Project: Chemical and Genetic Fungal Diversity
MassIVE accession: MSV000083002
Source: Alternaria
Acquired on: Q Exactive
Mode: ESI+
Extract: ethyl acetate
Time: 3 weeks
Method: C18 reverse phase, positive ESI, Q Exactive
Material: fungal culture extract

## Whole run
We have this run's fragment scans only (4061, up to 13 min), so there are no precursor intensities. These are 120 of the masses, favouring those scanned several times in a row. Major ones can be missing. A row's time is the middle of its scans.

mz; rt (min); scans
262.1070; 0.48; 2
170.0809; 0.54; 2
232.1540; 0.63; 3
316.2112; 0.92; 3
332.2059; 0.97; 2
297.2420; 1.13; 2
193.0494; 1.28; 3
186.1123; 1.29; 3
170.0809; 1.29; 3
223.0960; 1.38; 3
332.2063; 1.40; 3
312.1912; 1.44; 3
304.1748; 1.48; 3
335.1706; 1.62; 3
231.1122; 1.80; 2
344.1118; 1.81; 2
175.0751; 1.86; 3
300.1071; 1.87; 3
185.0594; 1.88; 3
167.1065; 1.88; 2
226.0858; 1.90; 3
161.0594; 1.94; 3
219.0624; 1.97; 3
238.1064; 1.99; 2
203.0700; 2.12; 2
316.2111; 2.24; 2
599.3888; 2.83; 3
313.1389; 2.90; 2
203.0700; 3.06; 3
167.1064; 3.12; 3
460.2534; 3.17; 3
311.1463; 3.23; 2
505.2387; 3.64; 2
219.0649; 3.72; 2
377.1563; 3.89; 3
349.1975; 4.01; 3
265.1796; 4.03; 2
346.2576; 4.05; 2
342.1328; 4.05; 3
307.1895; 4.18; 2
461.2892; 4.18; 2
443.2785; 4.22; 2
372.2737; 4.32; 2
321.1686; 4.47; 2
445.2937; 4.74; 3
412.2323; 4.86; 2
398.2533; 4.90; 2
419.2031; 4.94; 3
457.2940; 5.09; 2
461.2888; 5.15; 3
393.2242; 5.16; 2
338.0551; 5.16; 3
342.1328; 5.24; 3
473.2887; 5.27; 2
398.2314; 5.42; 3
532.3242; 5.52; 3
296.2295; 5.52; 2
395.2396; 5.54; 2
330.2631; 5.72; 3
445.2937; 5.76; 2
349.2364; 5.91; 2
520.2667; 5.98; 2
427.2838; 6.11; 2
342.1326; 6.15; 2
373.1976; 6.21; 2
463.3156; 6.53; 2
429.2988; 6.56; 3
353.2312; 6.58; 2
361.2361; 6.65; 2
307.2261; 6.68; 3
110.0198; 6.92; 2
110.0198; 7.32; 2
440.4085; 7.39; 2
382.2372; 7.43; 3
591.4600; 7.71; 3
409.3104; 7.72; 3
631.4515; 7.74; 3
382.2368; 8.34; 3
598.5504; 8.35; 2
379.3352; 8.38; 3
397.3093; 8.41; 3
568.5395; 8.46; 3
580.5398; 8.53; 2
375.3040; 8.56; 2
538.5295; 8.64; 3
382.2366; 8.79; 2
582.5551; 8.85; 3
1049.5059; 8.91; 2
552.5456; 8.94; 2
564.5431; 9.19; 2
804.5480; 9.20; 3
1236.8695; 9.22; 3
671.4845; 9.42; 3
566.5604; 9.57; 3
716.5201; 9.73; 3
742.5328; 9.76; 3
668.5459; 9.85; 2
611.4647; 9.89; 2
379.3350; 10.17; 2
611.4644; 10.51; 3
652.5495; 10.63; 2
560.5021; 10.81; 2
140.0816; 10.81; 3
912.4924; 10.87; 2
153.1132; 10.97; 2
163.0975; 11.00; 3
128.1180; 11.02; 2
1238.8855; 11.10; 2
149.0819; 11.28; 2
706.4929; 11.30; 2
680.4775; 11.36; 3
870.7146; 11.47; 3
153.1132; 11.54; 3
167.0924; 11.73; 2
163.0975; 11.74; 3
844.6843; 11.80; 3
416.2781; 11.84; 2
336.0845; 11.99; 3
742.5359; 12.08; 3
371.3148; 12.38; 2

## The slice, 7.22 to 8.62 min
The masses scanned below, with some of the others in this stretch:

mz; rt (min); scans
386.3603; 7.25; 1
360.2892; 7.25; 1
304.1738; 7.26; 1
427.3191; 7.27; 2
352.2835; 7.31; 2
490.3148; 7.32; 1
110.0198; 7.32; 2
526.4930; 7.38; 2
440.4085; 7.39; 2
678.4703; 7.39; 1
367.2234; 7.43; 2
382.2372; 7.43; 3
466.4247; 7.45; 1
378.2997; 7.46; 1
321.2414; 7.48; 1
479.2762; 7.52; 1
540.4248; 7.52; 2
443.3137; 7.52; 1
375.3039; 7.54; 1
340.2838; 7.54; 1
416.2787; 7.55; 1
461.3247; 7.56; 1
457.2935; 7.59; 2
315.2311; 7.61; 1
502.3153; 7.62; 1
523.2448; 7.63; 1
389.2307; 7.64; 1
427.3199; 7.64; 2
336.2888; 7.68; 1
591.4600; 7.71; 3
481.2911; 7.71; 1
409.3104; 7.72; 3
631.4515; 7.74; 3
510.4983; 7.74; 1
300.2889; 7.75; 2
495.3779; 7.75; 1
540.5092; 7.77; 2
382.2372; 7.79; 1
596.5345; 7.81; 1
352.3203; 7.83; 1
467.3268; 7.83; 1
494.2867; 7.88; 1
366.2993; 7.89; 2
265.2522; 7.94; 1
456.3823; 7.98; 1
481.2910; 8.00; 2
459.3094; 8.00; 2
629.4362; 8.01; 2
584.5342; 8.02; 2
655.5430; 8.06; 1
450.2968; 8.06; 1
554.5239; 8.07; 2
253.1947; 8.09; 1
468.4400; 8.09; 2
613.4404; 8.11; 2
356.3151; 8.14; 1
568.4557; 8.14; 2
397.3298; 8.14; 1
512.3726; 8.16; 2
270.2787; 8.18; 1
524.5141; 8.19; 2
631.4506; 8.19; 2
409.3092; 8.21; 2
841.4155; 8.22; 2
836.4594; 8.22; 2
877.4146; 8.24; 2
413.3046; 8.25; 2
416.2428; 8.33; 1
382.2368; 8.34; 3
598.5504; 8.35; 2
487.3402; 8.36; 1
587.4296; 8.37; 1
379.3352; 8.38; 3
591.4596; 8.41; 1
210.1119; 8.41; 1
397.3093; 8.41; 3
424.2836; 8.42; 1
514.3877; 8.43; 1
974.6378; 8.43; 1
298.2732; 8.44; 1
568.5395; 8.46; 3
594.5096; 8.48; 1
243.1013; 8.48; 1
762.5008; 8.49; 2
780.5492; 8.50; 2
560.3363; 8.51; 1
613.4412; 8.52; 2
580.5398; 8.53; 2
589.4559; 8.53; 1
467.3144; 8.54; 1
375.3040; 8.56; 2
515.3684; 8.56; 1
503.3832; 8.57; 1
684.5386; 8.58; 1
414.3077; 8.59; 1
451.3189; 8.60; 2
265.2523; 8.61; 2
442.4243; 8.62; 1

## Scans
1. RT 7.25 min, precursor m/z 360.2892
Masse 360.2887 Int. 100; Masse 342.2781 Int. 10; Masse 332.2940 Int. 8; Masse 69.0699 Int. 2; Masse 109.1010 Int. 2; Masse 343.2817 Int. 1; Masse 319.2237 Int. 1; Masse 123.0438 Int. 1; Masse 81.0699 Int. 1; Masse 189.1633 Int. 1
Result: Fragment formulas: 342.2781 C23H36NO+, 332.2940 C22H38NO+, 123.0438 C7H7O2+, 109.1010 C8H13+, 81.0699 C6H9+, 69.0699 C5H9+. The ion is C23H38NO2+. Confidence 0.99.

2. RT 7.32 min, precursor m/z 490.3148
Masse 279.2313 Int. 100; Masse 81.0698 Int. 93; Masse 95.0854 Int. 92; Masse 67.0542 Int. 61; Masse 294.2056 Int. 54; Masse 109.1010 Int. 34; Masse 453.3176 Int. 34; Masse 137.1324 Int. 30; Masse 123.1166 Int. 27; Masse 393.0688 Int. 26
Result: Tentative composition C28H44NO6+. This ion alone may not settle the call. Confidence 0.64.

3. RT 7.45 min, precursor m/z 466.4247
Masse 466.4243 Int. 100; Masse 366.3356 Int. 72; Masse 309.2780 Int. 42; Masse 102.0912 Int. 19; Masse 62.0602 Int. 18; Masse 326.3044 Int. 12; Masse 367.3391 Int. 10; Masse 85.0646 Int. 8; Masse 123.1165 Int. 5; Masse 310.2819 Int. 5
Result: Fragment formulas: 366.3356 C23H44NO2+, 309.2780 C20H37O2+, 102.0912 C5H12NO+. C29H56NO3+; most likely C29H55NO3 as [M+H]+. No structure assigned. Confidence 0.92.
Chance of each structure for C29H55NO3 [M+H]+:
  CCCCCCCCC=CCCCCCCCC(=O)OCCN1C(C)(C)CC(O)CC1(C)C (in silico) (18%)
  other (82%)

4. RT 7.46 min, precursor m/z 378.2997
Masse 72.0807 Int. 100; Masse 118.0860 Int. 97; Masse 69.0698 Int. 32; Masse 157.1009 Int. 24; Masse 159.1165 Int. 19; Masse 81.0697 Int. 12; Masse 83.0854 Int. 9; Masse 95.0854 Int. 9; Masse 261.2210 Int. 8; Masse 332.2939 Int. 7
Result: Assigned ions: 157.1009 C12H13+, 118.0860 C5H12NO2+, 72.0807 C4H10N+, 69.0698 C5H9+. The ion is C23H40NO3+. Confidence 1.00.

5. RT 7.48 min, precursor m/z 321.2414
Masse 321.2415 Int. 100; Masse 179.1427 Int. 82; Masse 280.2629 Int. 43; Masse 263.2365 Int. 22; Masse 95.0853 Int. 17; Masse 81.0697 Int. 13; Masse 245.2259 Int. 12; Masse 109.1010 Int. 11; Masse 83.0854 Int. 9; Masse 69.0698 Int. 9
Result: Assigned product ions: 263.2365 C18H31O+, 179.1427 C12H19O+. The ion is C20H33O3+. Confidence 1.00.

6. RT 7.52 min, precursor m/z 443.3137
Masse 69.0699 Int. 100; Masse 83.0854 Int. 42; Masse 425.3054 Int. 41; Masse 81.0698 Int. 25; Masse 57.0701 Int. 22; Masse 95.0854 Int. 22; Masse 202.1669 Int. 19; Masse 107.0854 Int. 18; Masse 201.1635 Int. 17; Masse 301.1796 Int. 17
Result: Assigned ions: 425.3054 C28H41O3+, 95.0854 C7H11+, 83.0854 C6H11+, 81.0698 C6H9+, 69.0699 C5H9+, 57.0701 C4H9+. The ion is C28H43O4+. Confidence 1.00.

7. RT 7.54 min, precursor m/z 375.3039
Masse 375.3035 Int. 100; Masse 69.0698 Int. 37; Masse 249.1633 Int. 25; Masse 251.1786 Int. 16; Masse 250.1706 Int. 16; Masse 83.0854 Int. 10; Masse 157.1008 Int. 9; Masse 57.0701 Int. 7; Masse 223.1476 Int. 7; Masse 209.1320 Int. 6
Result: Fragment formulas: 251.1786 C19H23+, 249.1633 C19H21+, 69.0698 C5H9+. The ion is C28H39+. Confidence 1.00.

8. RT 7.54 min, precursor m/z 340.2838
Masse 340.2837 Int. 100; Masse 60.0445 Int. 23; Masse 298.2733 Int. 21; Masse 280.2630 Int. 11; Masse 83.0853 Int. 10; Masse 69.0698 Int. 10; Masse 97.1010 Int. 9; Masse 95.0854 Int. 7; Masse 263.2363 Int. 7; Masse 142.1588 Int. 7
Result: Assigned ions: 298.2733 C18H36NO2+, 280.2630 C18H34NO+, 97.1010 C7H13+, 83.0853 C6H11+, 69.0698 C5H9+, 60.0445 C2H6NO+. C20H38NO3+; most likely C20H37NO3 as [M+H]+. No structure assigned. Confidence 0.80. Class: Fatty Acyls.

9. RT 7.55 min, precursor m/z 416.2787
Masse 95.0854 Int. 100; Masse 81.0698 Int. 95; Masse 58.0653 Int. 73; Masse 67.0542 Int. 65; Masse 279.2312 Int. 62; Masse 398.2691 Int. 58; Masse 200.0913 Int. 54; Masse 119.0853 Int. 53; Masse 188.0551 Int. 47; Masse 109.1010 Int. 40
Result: Peaks explained: 398.2691 C25H36NO3+, 279.2312 C18H31O2+, 95.0854 C7H11+, 81.0698 C6H9+, 67.0542 C5H7+, 58.0653 C3H8N+. C25H38NO4+; most likely C25H37NO4 as [M+H]+. No structure assigned. Confidence 0.86.

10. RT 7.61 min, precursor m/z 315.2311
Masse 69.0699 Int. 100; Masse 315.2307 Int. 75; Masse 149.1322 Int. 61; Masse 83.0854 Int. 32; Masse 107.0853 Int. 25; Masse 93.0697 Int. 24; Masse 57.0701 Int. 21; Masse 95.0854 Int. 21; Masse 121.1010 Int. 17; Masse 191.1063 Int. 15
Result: Peaks explained: 149.1322 C11H17+, 69.0699 C5H9+. The ion is C21H31O2+. Confidence 1.00.

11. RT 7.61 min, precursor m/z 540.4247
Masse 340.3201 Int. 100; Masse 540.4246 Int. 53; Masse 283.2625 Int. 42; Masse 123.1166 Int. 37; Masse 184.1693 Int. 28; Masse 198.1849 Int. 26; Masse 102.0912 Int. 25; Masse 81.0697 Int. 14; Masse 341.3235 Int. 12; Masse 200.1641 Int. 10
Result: Assigned product ions: 340.3201 C21H42NO2+, 283.2625 C18H35O2+, 123.1166 C9H15+. Tentative composition C31H58NO6+. Confidence 0.81.

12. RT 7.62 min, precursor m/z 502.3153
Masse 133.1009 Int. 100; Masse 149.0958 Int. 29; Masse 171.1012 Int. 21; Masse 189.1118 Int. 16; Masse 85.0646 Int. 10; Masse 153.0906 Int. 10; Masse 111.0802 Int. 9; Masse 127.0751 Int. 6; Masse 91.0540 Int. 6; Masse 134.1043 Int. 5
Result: Fragments: 189.1118 C9H17O4+, 171.1012 C9H15O3+, 153.0906 C9H13O2+, 149.0958 C10H13O+, 133.1009 C10H13+, 85.0646 C5H9O+. [M+NH4]+ of C29H40O6; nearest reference CCCc1ccc(C2OC(C(O)CO)C3OC(c4ccc(CCC)cc4)OC(CCC)C3O2)cc1, or a close isomer.

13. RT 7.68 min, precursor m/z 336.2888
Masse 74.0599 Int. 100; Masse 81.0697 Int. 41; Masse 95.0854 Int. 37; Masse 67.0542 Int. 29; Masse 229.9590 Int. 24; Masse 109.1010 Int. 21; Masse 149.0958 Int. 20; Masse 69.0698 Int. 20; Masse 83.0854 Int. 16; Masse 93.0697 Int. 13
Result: Fragments: 95.0854 C7H11+, 81.0697 C6H9+, 74.0599 C3H8NO+, 67.0542 C5H7+. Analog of NAE 18:2; mass difference +12.0000, +C. Ion C21H38NO2+, neutral C21H37NO2. The formula is firmer than the structure.

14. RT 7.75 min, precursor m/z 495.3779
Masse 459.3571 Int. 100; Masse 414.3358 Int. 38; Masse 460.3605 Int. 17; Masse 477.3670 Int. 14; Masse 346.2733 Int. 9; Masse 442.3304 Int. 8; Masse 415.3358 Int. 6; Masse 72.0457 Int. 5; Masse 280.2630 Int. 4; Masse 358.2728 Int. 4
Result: Assigned product ions: 477.3670 C28H49N2O4+, 459.3571 C28H47N2O3+, 414.3358 C27H44NO2+, 346.2733 C22H36NO2+. The ion is C28H51N2O5+. Confidence 0.99.

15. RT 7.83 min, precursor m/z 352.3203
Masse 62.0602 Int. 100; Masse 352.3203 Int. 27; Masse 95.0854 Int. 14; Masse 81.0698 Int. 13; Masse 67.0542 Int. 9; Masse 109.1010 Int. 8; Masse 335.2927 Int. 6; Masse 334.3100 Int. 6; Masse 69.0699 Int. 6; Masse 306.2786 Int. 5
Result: Peaks explained: 95.0854 C7H11+, 81.0698 C6H9+, 67.0542 C5H7+, 62.0602 C2H8NO+. [M+H]+ of NAE 20:2, C22H41NO2 (rule-based lipid annotation).

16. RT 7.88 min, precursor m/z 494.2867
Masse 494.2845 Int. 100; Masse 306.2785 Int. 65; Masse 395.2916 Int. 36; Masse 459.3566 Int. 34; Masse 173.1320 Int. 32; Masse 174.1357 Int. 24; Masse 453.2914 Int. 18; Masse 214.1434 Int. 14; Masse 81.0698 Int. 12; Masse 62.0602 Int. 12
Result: The ion is C28H41NNaO5+. This ion alone may not settle the call. Confidence 0.95.

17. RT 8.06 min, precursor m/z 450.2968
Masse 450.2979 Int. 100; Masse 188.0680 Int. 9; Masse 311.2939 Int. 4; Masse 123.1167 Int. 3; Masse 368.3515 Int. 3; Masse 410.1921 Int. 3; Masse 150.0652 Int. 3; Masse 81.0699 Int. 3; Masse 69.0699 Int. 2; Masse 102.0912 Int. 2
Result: A weak lead: FA 18:2 amide of phenylalanine, C27H41NO3, [M+Na]+. This ion alone may not settle the call. Confidence 0.56.

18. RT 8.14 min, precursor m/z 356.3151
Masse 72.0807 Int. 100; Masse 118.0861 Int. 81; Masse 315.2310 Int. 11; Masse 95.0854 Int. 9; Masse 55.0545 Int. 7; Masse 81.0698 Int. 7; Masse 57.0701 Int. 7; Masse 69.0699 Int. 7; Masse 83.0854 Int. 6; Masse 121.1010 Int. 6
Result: Assigned ions: 118.0861 C5H12NO2+, 95.0854 C7H11+, 72.0807 C4H10N+, 55.0545 C4H7+. C21H42NO3+; most likely C21H41NO3 as [M+H]+. No structure assigned. Confidence 0.99. Class: Carboxylic acids and derivatives.

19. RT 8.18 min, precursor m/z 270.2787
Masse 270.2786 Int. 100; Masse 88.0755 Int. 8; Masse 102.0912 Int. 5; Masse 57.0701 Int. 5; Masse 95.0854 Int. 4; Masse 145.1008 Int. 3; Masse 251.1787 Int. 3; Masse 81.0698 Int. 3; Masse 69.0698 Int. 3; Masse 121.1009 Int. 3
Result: C17H36NO+; most likely C17H35NO as [M+H]+. No structure assigned. Confidence 0.94. Class: Fatty Acyls.
Chance of each structure for C17H35NO [M+H]+:
  Heptadecanamide, CCCCCCCCCCCCCCCCC(N)=O (48%)
  other (52%)

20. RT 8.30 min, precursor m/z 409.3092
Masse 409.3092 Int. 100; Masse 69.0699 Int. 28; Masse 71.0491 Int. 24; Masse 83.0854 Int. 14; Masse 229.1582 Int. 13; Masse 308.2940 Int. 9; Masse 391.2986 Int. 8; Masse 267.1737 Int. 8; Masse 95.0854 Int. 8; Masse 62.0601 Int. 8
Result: Assigned ions: 71.0491 C4H7O+, 69.0699 C5H9+. The ion is C28H41O2+. Confidence 0.94.

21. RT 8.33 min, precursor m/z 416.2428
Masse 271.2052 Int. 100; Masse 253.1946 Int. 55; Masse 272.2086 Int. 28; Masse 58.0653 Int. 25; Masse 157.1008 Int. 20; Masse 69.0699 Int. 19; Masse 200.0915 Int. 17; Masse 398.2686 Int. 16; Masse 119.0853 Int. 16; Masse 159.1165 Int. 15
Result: C24H34NO5+; most likely C24H33NO5 as [M+H]+. No structure assigned. Confidence 0.90.

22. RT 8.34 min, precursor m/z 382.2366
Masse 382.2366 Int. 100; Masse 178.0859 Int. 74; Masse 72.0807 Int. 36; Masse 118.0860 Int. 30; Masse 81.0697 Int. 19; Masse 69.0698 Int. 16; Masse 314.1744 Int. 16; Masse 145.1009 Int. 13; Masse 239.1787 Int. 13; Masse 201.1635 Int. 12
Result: Peaks explained: 178.0859 C10H12NO2+, 72.0807 C4H10N+. The ion is C24H32NO3+. Confidence 0.99.
Chance of each structure for C24H33NO4 [M+H-H2O]+:
  CC=CC=CC1C=CC2CC(C)CCC2C1(C)C(=O)c1c(O)[nH]c(C(C)O)c1O (11%)
  other (89%)

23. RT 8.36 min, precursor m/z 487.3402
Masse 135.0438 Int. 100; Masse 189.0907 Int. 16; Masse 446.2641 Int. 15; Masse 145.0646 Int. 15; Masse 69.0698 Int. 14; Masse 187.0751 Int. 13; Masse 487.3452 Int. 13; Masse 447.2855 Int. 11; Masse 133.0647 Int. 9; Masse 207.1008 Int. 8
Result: Fragments: 189.0907 C12H13O2+, 145.0646 C10H9O+, 135.0438 C8H7O2+. The ion is C30H47O5+. Confidence 0.96.

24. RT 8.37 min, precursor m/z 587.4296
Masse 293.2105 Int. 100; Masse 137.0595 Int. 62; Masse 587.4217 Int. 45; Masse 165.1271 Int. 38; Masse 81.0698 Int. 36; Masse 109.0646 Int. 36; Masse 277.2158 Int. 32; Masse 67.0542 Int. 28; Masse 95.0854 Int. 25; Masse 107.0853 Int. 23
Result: Assigned ions: 293.2105 C18H29O3+, 165.1271 C11H17O+, 137.0595 C8H9O2+, 81.0698 C6H9+. Tentative composition C36H59O6+. Confidence 0.81.

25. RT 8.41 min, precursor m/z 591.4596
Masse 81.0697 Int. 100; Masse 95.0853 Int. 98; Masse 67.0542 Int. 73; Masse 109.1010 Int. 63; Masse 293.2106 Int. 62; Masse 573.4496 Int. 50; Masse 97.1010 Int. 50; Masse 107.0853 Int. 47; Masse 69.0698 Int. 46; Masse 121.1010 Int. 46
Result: Fragments: 573.4496 C36H61O5+, 293.2106 C18H29O3+, 109.1010 C8H13+, 95.0853 C7H11+, 81.0697 C6H9+, 67.0542 C5H7+. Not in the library, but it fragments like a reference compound (CC(=O)OC(C)(C)C1CCC(C)(C2CCC3(C)C2CCC2C4(C)CCC(O)C(C)(C)C4CCC23C)O1) offset by +88.0524 = +C4H8O2. Ion C36H63O6+, neutral C36H62O6. The link is tentative.

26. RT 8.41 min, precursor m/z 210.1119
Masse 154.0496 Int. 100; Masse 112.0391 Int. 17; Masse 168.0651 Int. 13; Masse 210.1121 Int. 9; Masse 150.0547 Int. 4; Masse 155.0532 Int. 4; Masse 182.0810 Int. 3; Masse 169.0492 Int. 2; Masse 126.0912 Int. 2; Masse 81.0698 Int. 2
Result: Peaks explained: 154.0496 C7H8NO3+, 112.0391 C5H6NO2+. C11H16NO3+; most likely C11H15NO3 as [M+H]+. No structure assigned. Confidence 0.88.

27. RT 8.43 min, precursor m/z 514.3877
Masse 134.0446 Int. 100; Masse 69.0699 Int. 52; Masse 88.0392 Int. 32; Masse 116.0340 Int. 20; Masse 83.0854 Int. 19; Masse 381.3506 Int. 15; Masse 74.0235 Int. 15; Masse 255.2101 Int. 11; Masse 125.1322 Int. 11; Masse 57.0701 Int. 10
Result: Assigned product ions: 134.0446 C4H8NO4+, 116.0340 C4H6NO3+, 88.0392 C3H6NO2+, 69.0699 C5H9+. The ion is C32H52NO4+. Confidence 0.94.

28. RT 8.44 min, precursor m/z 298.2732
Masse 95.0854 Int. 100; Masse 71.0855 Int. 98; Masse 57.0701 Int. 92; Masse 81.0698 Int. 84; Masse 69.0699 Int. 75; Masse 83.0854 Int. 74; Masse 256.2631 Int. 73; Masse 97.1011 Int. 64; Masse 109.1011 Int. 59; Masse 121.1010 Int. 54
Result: Assigned product ions: 95.0854 C7H11+, 71.0855 C5H11+, 57.0701 C4H9+. Level 3: related to FA 18:1 amide, with +O (+15.9949 Da). That gives C18H35NO2 ([M+H]+). The link is tentative.

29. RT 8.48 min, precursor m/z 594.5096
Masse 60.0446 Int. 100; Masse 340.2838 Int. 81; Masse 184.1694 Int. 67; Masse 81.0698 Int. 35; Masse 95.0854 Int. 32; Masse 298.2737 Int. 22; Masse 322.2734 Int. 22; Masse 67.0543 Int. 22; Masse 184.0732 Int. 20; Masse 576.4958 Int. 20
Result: Assigned product ions: 340.2838 C20H38NO3+, 298.2737 C18H36NO2+, 184.1694 C11H22NO+, 95.0854 C7H11+, 81.0698 C6H9+, 60.0446 C2H6NO+. A weak lead: Cer 36:3;O4, C36H67NO5, [M+H]+. Confidence 0.50.

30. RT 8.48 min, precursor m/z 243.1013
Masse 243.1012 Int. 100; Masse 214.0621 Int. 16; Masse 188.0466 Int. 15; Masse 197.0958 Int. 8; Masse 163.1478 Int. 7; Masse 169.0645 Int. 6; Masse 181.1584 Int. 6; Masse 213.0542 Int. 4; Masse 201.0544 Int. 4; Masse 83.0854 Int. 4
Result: Assigned product ions: 213.0542 C13H9O3+, 197.0958 C14H13O+, 169.0645 C12H9O+. The ion is C15H15O3+. Confidence 0.98.

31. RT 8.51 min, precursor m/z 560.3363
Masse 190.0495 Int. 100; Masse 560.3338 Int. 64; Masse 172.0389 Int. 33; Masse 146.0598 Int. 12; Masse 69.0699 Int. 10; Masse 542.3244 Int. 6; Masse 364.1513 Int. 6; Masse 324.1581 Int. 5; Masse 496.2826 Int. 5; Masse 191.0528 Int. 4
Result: Tentative composition C35H46NO5+. This ion alone may not settle the call. Confidence 0.54.

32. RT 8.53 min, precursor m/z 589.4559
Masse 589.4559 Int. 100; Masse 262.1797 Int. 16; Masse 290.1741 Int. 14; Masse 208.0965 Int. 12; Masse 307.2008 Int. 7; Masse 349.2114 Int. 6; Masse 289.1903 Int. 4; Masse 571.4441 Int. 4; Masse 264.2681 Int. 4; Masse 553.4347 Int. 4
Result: Fragments: 349.2114 C19H29N2O4+, 307.2008 C17H27N2O3+, 290.1741 C17H24NO3+, 289.1903 C17H25N2O2+, 262.1797 C16H24NO2+, 208.0965 C11H14NO3+. Level 4: C35H60N2O5 | [M+H]+.

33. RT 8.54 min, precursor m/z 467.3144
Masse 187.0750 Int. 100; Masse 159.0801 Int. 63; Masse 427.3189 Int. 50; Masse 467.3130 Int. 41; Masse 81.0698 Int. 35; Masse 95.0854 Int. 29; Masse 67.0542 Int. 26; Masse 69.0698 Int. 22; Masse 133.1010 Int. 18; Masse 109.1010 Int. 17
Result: Peaks explained: 187.0750 C12H11O2+, 159.0801 C11H11O+. Tentative composition C30H43O4+. Confidence 0.76.

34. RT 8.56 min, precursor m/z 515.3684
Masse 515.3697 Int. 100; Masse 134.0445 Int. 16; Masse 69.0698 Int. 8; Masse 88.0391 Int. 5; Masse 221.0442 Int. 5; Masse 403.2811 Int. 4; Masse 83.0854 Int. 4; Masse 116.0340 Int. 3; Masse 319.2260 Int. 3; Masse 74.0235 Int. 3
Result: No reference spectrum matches. No confident formula. Fragments with one fitting formula: 116.0340 C4H6NO3+, 88.0391 C3H6NO2+, 83.0854 C6H11+, 74.0235 C2H4NO2+, 69.0698 C5H9+.

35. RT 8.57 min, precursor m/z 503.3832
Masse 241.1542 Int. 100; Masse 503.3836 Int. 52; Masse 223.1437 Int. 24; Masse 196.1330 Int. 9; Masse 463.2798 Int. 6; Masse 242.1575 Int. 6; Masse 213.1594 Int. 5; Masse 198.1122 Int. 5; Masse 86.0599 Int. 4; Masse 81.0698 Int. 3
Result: Fragment formulas: 241.1542 C12H21N2O3+, 223.1437 C12H19N2O2+, 213.1594 C11H21N2O2+, 198.1122 C10H16NO3+, 196.1330 C11H18NO2+. C30H51N2O4+ fits the precursor's mass; [M+H]+ of C30H50N2O4. Structure not assigned.

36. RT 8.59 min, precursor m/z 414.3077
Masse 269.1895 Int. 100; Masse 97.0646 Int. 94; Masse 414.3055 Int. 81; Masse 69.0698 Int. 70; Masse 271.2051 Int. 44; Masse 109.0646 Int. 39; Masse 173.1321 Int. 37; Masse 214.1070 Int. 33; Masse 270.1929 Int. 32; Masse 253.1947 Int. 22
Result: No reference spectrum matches. No confident formula. Fragments with one fitting formula: 173.1321 C13H17+, 109.0646 C7H9O+, 97.0646 C6H9O+, 69.0698 C5H9+.

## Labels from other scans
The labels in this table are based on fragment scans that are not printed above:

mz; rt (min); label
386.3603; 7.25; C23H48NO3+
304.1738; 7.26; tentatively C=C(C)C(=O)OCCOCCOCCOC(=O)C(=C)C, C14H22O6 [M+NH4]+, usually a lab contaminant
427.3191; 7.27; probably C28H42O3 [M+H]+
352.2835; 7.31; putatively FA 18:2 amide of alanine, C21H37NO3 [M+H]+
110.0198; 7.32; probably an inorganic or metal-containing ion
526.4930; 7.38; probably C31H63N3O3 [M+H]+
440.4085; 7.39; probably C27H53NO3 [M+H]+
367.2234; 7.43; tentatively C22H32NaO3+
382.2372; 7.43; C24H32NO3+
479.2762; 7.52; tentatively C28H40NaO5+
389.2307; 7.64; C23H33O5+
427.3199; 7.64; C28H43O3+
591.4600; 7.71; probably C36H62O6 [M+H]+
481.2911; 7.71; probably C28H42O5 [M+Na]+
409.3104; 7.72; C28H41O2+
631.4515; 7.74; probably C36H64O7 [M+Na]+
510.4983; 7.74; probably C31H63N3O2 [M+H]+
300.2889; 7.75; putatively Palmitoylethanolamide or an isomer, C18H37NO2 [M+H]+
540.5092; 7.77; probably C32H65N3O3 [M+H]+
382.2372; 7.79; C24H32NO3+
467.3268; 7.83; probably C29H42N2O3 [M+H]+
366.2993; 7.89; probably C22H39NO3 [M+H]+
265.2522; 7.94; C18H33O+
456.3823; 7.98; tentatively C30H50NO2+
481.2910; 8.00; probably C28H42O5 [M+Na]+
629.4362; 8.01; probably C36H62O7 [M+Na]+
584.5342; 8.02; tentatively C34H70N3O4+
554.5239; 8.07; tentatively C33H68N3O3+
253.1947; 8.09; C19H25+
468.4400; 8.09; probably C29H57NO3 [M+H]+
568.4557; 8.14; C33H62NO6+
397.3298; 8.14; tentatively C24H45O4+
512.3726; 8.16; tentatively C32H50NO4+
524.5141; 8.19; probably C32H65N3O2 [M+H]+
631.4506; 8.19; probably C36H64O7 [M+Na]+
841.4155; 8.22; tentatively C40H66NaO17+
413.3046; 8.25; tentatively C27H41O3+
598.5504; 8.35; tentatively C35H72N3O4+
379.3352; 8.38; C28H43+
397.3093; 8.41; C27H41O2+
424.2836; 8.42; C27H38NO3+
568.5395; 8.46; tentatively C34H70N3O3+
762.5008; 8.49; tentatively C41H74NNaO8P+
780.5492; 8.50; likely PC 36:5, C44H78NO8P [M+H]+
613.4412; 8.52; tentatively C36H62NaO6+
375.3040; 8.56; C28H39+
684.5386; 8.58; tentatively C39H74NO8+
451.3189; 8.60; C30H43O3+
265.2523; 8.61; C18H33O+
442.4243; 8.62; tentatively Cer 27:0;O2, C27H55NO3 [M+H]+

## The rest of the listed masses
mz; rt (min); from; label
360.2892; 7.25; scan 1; C23H38NO2+
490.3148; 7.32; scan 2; tentatively C28H44NO6+
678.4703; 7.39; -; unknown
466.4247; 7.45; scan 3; probably C29H55NO3 [M+H]+
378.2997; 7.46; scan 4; C23H40NO3+
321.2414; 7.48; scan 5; C20H33O3+
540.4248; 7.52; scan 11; tentatively C31H58NO6+
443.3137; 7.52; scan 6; C28H43O4+
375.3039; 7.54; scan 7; C28H39+
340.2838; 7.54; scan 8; probably C20H37NO3 [M+H]+
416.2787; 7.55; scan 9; probably C25H37NO4 [M+H]+
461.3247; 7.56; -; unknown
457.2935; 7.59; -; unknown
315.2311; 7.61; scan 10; C21H31O2+
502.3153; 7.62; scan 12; tentatively CCCc1ccc(C2OC(C(O)CO)C3OC(c4ccc(CCC)cc4)OC(CCC)C3O2)cc1 or an isomer, C29H40O6 [M+NH4]+
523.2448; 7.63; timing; probably [M+K]+ of the molecule that gives 502.3153 (C29H40O6)
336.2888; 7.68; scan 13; C21H38NO2+
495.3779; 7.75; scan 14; C28H51N2O5+
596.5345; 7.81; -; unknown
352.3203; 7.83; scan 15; NAE 20:2, C22H41NO2 [M+H]+
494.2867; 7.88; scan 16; probably C28H41NNaO5+
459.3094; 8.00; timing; probably [M+H]+ of the molecule that gives 481.2910 (C28H42O5)
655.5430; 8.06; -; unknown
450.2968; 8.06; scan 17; tentatively FA 18:2 amide of phenylalanine, C27H41NO3 [M+Na]+
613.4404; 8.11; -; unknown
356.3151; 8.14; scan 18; probably C21H41NO3 [M+H]+
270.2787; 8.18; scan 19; probably C17H35NO [M+H]+
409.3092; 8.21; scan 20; C28H41O2+
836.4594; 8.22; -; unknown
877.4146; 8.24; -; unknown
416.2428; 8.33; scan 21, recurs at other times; probably C24H33NO5 [M+H]+ (perhaps background, or a peak's tail)
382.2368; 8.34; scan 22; C24H32NO3+
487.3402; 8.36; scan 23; C30H47O5+
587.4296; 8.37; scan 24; tentatively C36H59O6+
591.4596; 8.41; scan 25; C36H63O6+
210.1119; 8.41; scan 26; probably C11H15NO3 [M+H]+
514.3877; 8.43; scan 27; C32H52NO4+
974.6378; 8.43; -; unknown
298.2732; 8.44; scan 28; probably C18H35NO2 [M+H]+
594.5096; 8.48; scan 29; tentatively Cer 36:3;O4, C36H67NO5 [M+H]+
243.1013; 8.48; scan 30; C15H15O3+
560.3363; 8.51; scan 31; tentatively C35H46NO5+
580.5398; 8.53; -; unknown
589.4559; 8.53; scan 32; probably C35H60N2O5 [M+H]+
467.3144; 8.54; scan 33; tentatively C30H43O4+
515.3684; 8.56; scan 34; unknown
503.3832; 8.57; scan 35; probably C30H50N2O4 [M+H]+
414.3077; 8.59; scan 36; unknown

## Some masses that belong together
- At 7.62 min, 2 masses probably come from one molecule, tentatively CCCc1ccc(C2OC(C(O)CO)C3OC(c4ccc(CCC)cc4)OC(CCC)C3O2)cc1 or an isomer (C29H40O6): 502.3153 [M+NH4]+ and 523.2448 [M+K]+.
- At 8.00 min, 2 masses probably come from one molecule, C28H42O5: 481.2910 [M+Na]+ and 459.3094 [M+H]+.